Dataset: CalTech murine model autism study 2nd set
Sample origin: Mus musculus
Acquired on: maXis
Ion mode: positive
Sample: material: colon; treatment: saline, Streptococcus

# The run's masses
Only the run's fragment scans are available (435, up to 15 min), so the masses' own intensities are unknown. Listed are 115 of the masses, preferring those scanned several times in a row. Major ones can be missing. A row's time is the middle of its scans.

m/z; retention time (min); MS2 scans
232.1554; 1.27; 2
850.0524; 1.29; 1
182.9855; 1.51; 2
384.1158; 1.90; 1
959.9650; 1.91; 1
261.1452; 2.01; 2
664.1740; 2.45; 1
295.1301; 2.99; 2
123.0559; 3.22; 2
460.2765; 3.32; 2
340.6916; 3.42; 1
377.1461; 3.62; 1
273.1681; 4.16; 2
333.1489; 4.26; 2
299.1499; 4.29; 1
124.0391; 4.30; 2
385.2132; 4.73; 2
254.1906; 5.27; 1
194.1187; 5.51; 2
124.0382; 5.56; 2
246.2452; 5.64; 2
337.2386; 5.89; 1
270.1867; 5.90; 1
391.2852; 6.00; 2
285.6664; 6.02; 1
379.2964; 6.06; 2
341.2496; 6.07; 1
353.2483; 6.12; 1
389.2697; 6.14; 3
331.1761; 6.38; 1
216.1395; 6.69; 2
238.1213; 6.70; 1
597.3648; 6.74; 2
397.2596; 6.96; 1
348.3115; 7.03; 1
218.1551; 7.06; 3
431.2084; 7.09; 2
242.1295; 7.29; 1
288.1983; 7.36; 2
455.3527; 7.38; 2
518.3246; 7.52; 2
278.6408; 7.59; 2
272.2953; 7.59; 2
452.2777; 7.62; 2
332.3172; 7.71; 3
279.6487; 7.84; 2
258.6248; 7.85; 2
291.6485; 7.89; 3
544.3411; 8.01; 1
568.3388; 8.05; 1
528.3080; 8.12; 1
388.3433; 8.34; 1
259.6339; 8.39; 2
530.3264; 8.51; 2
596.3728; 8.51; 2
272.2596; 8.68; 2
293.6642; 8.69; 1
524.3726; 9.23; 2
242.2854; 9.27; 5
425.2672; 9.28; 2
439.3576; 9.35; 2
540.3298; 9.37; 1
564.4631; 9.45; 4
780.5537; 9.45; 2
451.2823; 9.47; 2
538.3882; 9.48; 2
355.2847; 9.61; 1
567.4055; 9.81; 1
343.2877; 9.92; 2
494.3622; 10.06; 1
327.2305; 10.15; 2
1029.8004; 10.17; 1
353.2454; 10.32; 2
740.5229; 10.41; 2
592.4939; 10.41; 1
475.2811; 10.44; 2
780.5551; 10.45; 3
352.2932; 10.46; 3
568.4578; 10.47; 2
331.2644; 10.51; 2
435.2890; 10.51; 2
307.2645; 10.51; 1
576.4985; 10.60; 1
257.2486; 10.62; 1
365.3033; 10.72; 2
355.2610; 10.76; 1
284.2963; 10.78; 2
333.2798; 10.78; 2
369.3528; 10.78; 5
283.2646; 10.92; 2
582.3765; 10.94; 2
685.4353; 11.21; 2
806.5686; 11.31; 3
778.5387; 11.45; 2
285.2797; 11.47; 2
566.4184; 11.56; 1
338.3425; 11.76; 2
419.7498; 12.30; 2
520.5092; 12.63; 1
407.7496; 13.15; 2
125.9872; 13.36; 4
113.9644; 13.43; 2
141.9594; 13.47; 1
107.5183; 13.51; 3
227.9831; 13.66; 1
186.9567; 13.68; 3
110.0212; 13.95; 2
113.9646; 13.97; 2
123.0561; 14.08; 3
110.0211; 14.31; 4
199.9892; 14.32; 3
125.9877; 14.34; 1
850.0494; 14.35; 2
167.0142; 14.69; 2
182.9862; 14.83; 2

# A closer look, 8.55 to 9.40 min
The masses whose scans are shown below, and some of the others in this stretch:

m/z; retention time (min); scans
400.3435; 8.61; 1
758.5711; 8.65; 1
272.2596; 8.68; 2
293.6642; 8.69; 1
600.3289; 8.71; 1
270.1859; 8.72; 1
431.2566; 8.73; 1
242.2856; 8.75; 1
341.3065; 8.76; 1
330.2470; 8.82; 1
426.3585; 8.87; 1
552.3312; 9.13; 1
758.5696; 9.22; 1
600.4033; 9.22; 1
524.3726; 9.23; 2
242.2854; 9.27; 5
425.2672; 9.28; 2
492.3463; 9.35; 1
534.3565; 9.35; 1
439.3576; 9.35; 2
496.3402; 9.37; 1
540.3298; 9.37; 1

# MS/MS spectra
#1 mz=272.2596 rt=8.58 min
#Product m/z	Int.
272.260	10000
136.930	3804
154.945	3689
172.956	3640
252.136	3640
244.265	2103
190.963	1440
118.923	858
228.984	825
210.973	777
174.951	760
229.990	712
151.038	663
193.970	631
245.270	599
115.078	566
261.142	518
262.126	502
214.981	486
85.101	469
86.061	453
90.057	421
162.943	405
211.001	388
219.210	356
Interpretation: Neutral losses: CO to 244.265. The ion is C16H34NO2+. A better scan would help confirm this. Much of the strong signal is not assigned to this ion.

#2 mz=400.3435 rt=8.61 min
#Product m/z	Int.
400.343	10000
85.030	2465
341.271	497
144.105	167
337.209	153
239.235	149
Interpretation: The ion is C23H46NO4+. Confidence 1.00. Likely class: Fatty Acyls.

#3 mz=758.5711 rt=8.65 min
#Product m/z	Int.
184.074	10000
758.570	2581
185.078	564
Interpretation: Fragments are those of a phosphatidylcholine. Mass fits PC 34:2, C42H80NO8P, as [M+H]+. Only the total of carbons and double bonds is known.

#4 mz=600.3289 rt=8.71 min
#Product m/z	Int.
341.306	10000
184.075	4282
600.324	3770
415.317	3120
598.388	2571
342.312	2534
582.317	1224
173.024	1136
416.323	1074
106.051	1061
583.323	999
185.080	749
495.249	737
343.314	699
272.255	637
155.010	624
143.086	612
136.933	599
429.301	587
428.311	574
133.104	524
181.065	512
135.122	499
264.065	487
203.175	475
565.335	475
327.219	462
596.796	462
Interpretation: Ion formula probably C30H51NO9P+. Confidence 0.57.

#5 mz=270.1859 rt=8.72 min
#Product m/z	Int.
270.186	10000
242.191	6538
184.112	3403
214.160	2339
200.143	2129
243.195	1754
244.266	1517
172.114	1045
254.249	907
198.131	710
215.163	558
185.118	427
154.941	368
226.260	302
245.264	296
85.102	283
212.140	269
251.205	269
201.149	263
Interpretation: Neutral losses: CO to 242.191. C18H24NO+; most likely C18H23NO as [M+H]+. No structure assigned. A better scan would help confirm this. Confidence 0.72.
Ranked candidates for C18H23NO [M+H]+:
- 0.10 6-tert-butyl-9-ethyl-3,4-dihydro-2H-carbazol-1-one, CCn1c2c(c3cc(C(C)(C)C)ccc31)CCCC2=O
- 0.09 CCCn1c2c(c3c(C=O)cccc31)CCC(C)(C)C2
- 0.81 other

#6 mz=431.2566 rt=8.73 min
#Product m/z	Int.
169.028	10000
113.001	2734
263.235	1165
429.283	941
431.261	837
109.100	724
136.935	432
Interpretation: Ion formula probably C22H40O6P+. Another ion of the same compound would help confirm this. Confidence 0.66.

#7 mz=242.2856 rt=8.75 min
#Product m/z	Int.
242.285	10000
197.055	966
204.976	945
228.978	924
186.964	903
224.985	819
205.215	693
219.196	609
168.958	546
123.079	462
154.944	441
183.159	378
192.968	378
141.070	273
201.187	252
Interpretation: Ion formula probably C16H36N+. A better scan would help confirm this.

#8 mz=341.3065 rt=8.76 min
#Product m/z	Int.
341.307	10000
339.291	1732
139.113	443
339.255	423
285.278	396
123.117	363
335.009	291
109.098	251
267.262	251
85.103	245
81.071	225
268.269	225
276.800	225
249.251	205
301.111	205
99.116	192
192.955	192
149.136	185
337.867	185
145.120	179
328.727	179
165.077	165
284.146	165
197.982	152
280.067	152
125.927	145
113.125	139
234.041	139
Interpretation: Ion formula probably C21H41O3+.

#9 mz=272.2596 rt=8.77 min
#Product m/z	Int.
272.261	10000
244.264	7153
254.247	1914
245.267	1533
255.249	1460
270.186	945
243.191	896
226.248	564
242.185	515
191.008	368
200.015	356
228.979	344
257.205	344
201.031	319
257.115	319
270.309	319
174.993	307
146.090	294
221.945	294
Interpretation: The ion is C16H34NO2+. Confidence 0.90.

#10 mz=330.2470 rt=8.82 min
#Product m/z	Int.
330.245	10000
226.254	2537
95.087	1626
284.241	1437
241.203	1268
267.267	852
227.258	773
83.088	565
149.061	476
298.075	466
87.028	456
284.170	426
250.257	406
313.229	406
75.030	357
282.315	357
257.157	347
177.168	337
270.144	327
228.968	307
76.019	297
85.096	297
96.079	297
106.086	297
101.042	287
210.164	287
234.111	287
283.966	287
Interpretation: Low-mass fragments fit 106.086 C4H12NO2+, 95.087 C7H11+. Formula candidates: C18H36NO2S+ 0.39.

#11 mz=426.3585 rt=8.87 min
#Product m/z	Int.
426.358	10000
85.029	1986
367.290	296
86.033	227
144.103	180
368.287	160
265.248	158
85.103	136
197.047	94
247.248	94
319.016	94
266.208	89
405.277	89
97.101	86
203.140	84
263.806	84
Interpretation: Fragments are those of a acylcarnitine. Mass fits CAR 18:1, C25H47NO4, as [M+H]+.

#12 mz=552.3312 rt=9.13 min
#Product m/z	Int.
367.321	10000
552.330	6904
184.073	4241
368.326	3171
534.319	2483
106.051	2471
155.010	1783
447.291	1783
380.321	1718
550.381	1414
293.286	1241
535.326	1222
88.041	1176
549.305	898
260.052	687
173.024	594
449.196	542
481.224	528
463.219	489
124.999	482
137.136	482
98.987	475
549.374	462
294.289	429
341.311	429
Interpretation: C26H51NO9P+; most likely C26H50NO9P as [M+H]+. No structure assigned. Confidence 0.96.

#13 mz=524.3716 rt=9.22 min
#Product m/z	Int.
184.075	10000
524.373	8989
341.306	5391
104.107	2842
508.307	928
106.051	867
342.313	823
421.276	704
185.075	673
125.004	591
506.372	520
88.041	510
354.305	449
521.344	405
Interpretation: LPC 18:0, C26H54NO7P, [M+H]+; lysophosphatidylcholine by its class-specific fragments. Branching and the place of the chain on the backbone are not determined.

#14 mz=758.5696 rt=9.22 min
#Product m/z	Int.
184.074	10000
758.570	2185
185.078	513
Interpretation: A weak lead: PC 34:2, C42H80NO8P, [M+H]+. Confidence 0.54.

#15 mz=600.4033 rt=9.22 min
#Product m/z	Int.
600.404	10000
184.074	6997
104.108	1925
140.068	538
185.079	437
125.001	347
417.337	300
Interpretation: [M+H]+ of LPC 24:4, C32H58NO7P (rule-based lipid annotation). The chain is known only by its carbons and double bonds.

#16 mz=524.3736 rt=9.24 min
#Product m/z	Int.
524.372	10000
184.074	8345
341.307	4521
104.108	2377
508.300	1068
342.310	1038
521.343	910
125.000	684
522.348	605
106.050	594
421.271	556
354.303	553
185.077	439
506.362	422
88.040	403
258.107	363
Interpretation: Fragments are those of a lysophosphatidylcholine. Mass fits LPC 18:0, C26H54NO7P, as [M+H]+.

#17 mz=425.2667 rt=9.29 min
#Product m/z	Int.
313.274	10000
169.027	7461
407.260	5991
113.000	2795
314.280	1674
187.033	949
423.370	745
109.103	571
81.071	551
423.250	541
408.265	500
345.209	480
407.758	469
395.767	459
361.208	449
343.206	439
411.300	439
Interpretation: Neutral losses: H2O to 407.260. [M+H]+ of C20H41O7P; a weak lead is CCCCCCCCCCCCCCCC(=O)OCC(O)COP(=O)(O)OC or something close to it. Confidence 0.52.
Ranked candidates for C20H41O7P [M+H]+:
- 0.38 CCCCCCCCCCCCCCCC(=O)OCC(O)COP(=O)(O)OC
- 0.04 CCCCCCCCCCCCCCCC(=O)OC(CO)COP(=O)(O)OC (in silico)
- 0.58 other

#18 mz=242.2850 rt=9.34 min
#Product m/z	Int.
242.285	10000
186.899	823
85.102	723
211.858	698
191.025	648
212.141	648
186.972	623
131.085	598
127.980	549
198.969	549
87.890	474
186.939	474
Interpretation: Ion formula probably C16H36N+.

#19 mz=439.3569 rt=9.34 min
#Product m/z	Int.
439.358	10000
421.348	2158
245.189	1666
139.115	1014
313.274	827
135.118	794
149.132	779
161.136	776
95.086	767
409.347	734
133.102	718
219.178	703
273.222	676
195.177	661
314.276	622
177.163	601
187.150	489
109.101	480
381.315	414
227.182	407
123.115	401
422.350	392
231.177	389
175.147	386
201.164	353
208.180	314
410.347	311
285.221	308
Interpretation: The ion is C30H47O2+. Confidence 0.94.

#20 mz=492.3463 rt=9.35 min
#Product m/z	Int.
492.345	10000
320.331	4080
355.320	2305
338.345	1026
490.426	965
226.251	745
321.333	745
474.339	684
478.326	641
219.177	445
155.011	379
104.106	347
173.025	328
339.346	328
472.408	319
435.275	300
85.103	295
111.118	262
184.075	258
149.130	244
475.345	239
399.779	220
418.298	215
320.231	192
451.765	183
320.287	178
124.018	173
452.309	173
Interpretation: Neutral losses: H2O to 474.339. Ion formula probably C25H51NO6P+. Confidence 0.71.

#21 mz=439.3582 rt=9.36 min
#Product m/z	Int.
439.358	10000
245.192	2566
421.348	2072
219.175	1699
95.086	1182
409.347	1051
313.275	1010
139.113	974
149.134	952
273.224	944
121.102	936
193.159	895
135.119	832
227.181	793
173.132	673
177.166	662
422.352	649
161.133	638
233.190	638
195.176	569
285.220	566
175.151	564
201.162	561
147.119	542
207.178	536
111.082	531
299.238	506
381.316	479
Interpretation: The ion is C30H47O2+. Confidence 1.00.

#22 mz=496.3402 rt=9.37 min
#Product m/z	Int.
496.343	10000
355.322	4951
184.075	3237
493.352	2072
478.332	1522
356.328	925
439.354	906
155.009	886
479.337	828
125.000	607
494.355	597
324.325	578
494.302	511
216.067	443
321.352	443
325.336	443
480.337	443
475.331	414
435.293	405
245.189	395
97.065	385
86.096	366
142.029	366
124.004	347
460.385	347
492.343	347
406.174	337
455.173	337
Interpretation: Neutral losses: H2O to 478.332, C2H8NO4P to 355.322. Ion formula probably C24H51NO7P+. Confidence 0.89. Likely class: Glycerophospholipids.

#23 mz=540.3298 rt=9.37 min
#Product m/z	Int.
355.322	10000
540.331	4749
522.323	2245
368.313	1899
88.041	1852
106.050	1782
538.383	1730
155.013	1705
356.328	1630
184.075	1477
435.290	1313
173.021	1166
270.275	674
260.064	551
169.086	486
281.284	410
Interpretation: Neutral losses: H2O to 522.323. Likely the lipid LPS 19:0 (C25H50NO9P, [M+H]+). Confidence 0.85.

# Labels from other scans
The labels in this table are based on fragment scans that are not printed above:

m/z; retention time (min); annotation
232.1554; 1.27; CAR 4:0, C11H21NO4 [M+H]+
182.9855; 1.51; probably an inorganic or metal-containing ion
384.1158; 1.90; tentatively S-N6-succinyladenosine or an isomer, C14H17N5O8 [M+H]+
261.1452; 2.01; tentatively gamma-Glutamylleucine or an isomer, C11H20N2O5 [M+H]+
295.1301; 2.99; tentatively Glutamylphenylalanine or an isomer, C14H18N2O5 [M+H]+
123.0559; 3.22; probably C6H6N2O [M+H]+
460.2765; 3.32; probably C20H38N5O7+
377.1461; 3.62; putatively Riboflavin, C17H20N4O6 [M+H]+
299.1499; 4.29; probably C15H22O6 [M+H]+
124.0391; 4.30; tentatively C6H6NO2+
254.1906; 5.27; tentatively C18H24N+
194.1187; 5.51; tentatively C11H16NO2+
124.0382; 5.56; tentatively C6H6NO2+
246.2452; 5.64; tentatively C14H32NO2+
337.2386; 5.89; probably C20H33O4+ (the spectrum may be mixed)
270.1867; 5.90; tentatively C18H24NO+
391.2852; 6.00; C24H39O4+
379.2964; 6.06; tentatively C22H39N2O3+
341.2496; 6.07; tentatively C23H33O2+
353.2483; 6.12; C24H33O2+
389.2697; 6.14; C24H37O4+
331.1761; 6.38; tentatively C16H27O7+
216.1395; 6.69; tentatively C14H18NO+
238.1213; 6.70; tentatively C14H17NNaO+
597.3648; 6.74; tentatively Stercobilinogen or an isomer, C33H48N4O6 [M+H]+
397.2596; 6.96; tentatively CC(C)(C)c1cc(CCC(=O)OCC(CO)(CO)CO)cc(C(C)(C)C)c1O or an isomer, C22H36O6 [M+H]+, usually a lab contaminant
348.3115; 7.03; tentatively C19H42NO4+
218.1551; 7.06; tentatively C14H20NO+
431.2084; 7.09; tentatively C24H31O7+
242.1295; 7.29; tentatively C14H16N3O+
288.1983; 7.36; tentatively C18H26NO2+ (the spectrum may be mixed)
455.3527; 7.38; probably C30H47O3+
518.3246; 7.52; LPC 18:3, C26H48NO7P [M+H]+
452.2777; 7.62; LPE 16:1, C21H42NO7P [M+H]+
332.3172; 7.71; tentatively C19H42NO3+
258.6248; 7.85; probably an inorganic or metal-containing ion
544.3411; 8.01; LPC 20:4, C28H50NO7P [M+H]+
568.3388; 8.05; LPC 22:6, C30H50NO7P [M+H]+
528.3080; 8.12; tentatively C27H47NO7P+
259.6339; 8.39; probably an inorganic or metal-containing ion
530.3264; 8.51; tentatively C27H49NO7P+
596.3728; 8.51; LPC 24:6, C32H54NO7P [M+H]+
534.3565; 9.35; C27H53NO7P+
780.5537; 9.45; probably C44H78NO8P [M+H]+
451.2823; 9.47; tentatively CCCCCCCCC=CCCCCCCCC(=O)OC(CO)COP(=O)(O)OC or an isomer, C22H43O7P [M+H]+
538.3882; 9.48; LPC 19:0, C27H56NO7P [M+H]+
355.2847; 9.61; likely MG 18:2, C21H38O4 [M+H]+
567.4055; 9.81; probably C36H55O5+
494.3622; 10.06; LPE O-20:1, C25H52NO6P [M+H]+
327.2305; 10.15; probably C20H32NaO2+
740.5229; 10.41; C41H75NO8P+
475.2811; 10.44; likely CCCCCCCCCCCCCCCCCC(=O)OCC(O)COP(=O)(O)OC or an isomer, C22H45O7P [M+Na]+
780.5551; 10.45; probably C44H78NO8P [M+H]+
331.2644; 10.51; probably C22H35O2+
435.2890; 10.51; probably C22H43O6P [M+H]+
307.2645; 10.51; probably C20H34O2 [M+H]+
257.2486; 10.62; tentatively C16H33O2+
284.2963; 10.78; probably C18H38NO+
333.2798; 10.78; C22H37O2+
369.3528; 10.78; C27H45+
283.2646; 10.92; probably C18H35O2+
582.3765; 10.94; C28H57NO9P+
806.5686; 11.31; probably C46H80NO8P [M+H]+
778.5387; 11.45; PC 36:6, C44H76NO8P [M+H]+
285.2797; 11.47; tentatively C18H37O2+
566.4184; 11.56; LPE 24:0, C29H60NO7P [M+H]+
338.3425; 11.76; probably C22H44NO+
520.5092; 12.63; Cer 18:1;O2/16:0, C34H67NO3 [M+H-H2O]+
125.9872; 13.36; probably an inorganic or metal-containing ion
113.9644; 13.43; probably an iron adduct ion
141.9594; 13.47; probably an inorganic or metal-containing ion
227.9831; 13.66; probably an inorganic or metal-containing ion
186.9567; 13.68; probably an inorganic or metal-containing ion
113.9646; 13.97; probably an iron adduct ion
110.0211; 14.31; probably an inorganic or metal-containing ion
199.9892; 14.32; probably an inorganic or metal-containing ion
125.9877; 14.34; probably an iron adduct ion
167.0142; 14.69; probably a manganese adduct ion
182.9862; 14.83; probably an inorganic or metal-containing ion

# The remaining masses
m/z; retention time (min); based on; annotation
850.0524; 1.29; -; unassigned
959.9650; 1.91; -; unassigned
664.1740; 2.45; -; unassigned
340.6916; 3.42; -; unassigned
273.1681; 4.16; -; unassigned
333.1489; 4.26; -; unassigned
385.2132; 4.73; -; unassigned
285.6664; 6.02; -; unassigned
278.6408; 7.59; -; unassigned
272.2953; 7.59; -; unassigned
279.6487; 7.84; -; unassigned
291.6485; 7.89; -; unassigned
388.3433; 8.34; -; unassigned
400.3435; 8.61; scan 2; C23H46NO4+
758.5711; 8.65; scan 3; PC 34:2, C42H80NO8P [M+H]+
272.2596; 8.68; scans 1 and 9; probably C16H34NO2+ (the spectrum may be mixed)
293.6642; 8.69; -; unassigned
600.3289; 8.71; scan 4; tentatively C30H51NO9P+
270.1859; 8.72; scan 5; probably C18H23NO [M+H]+
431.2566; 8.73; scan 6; tentatively C22H40O6P+
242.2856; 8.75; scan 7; tentatively C16H36N+
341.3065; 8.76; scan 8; tentatively C21H41O3+
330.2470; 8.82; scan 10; unassigned
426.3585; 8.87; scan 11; CAR 18:1, C25H47NO4 [M+H]+
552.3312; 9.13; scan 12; probably C26H50NO9P [M+H]+
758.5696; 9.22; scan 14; tentatively PC 34:2, C42H80NO8P [M+H]+
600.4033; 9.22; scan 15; LPC 24:4, C32H58NO7P [M+H]+
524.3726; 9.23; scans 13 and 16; LPC 18:0, C26H54NO7P [M+H]+
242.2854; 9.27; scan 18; tentatively C16H36N+
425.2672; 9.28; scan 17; tentatively CCCCCCCCCCCCCCCC(=O)OCC(O)COP(=O)(O)OC or an isomer, C20H41O7P [M+H]+
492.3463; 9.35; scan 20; tentatively C25H51NO6P+
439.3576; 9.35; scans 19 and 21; C30H47O2+
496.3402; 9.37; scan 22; tentatively C24H51NO7P+
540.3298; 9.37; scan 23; likely LPS 19:0, C25H50NO9P [M+H]+
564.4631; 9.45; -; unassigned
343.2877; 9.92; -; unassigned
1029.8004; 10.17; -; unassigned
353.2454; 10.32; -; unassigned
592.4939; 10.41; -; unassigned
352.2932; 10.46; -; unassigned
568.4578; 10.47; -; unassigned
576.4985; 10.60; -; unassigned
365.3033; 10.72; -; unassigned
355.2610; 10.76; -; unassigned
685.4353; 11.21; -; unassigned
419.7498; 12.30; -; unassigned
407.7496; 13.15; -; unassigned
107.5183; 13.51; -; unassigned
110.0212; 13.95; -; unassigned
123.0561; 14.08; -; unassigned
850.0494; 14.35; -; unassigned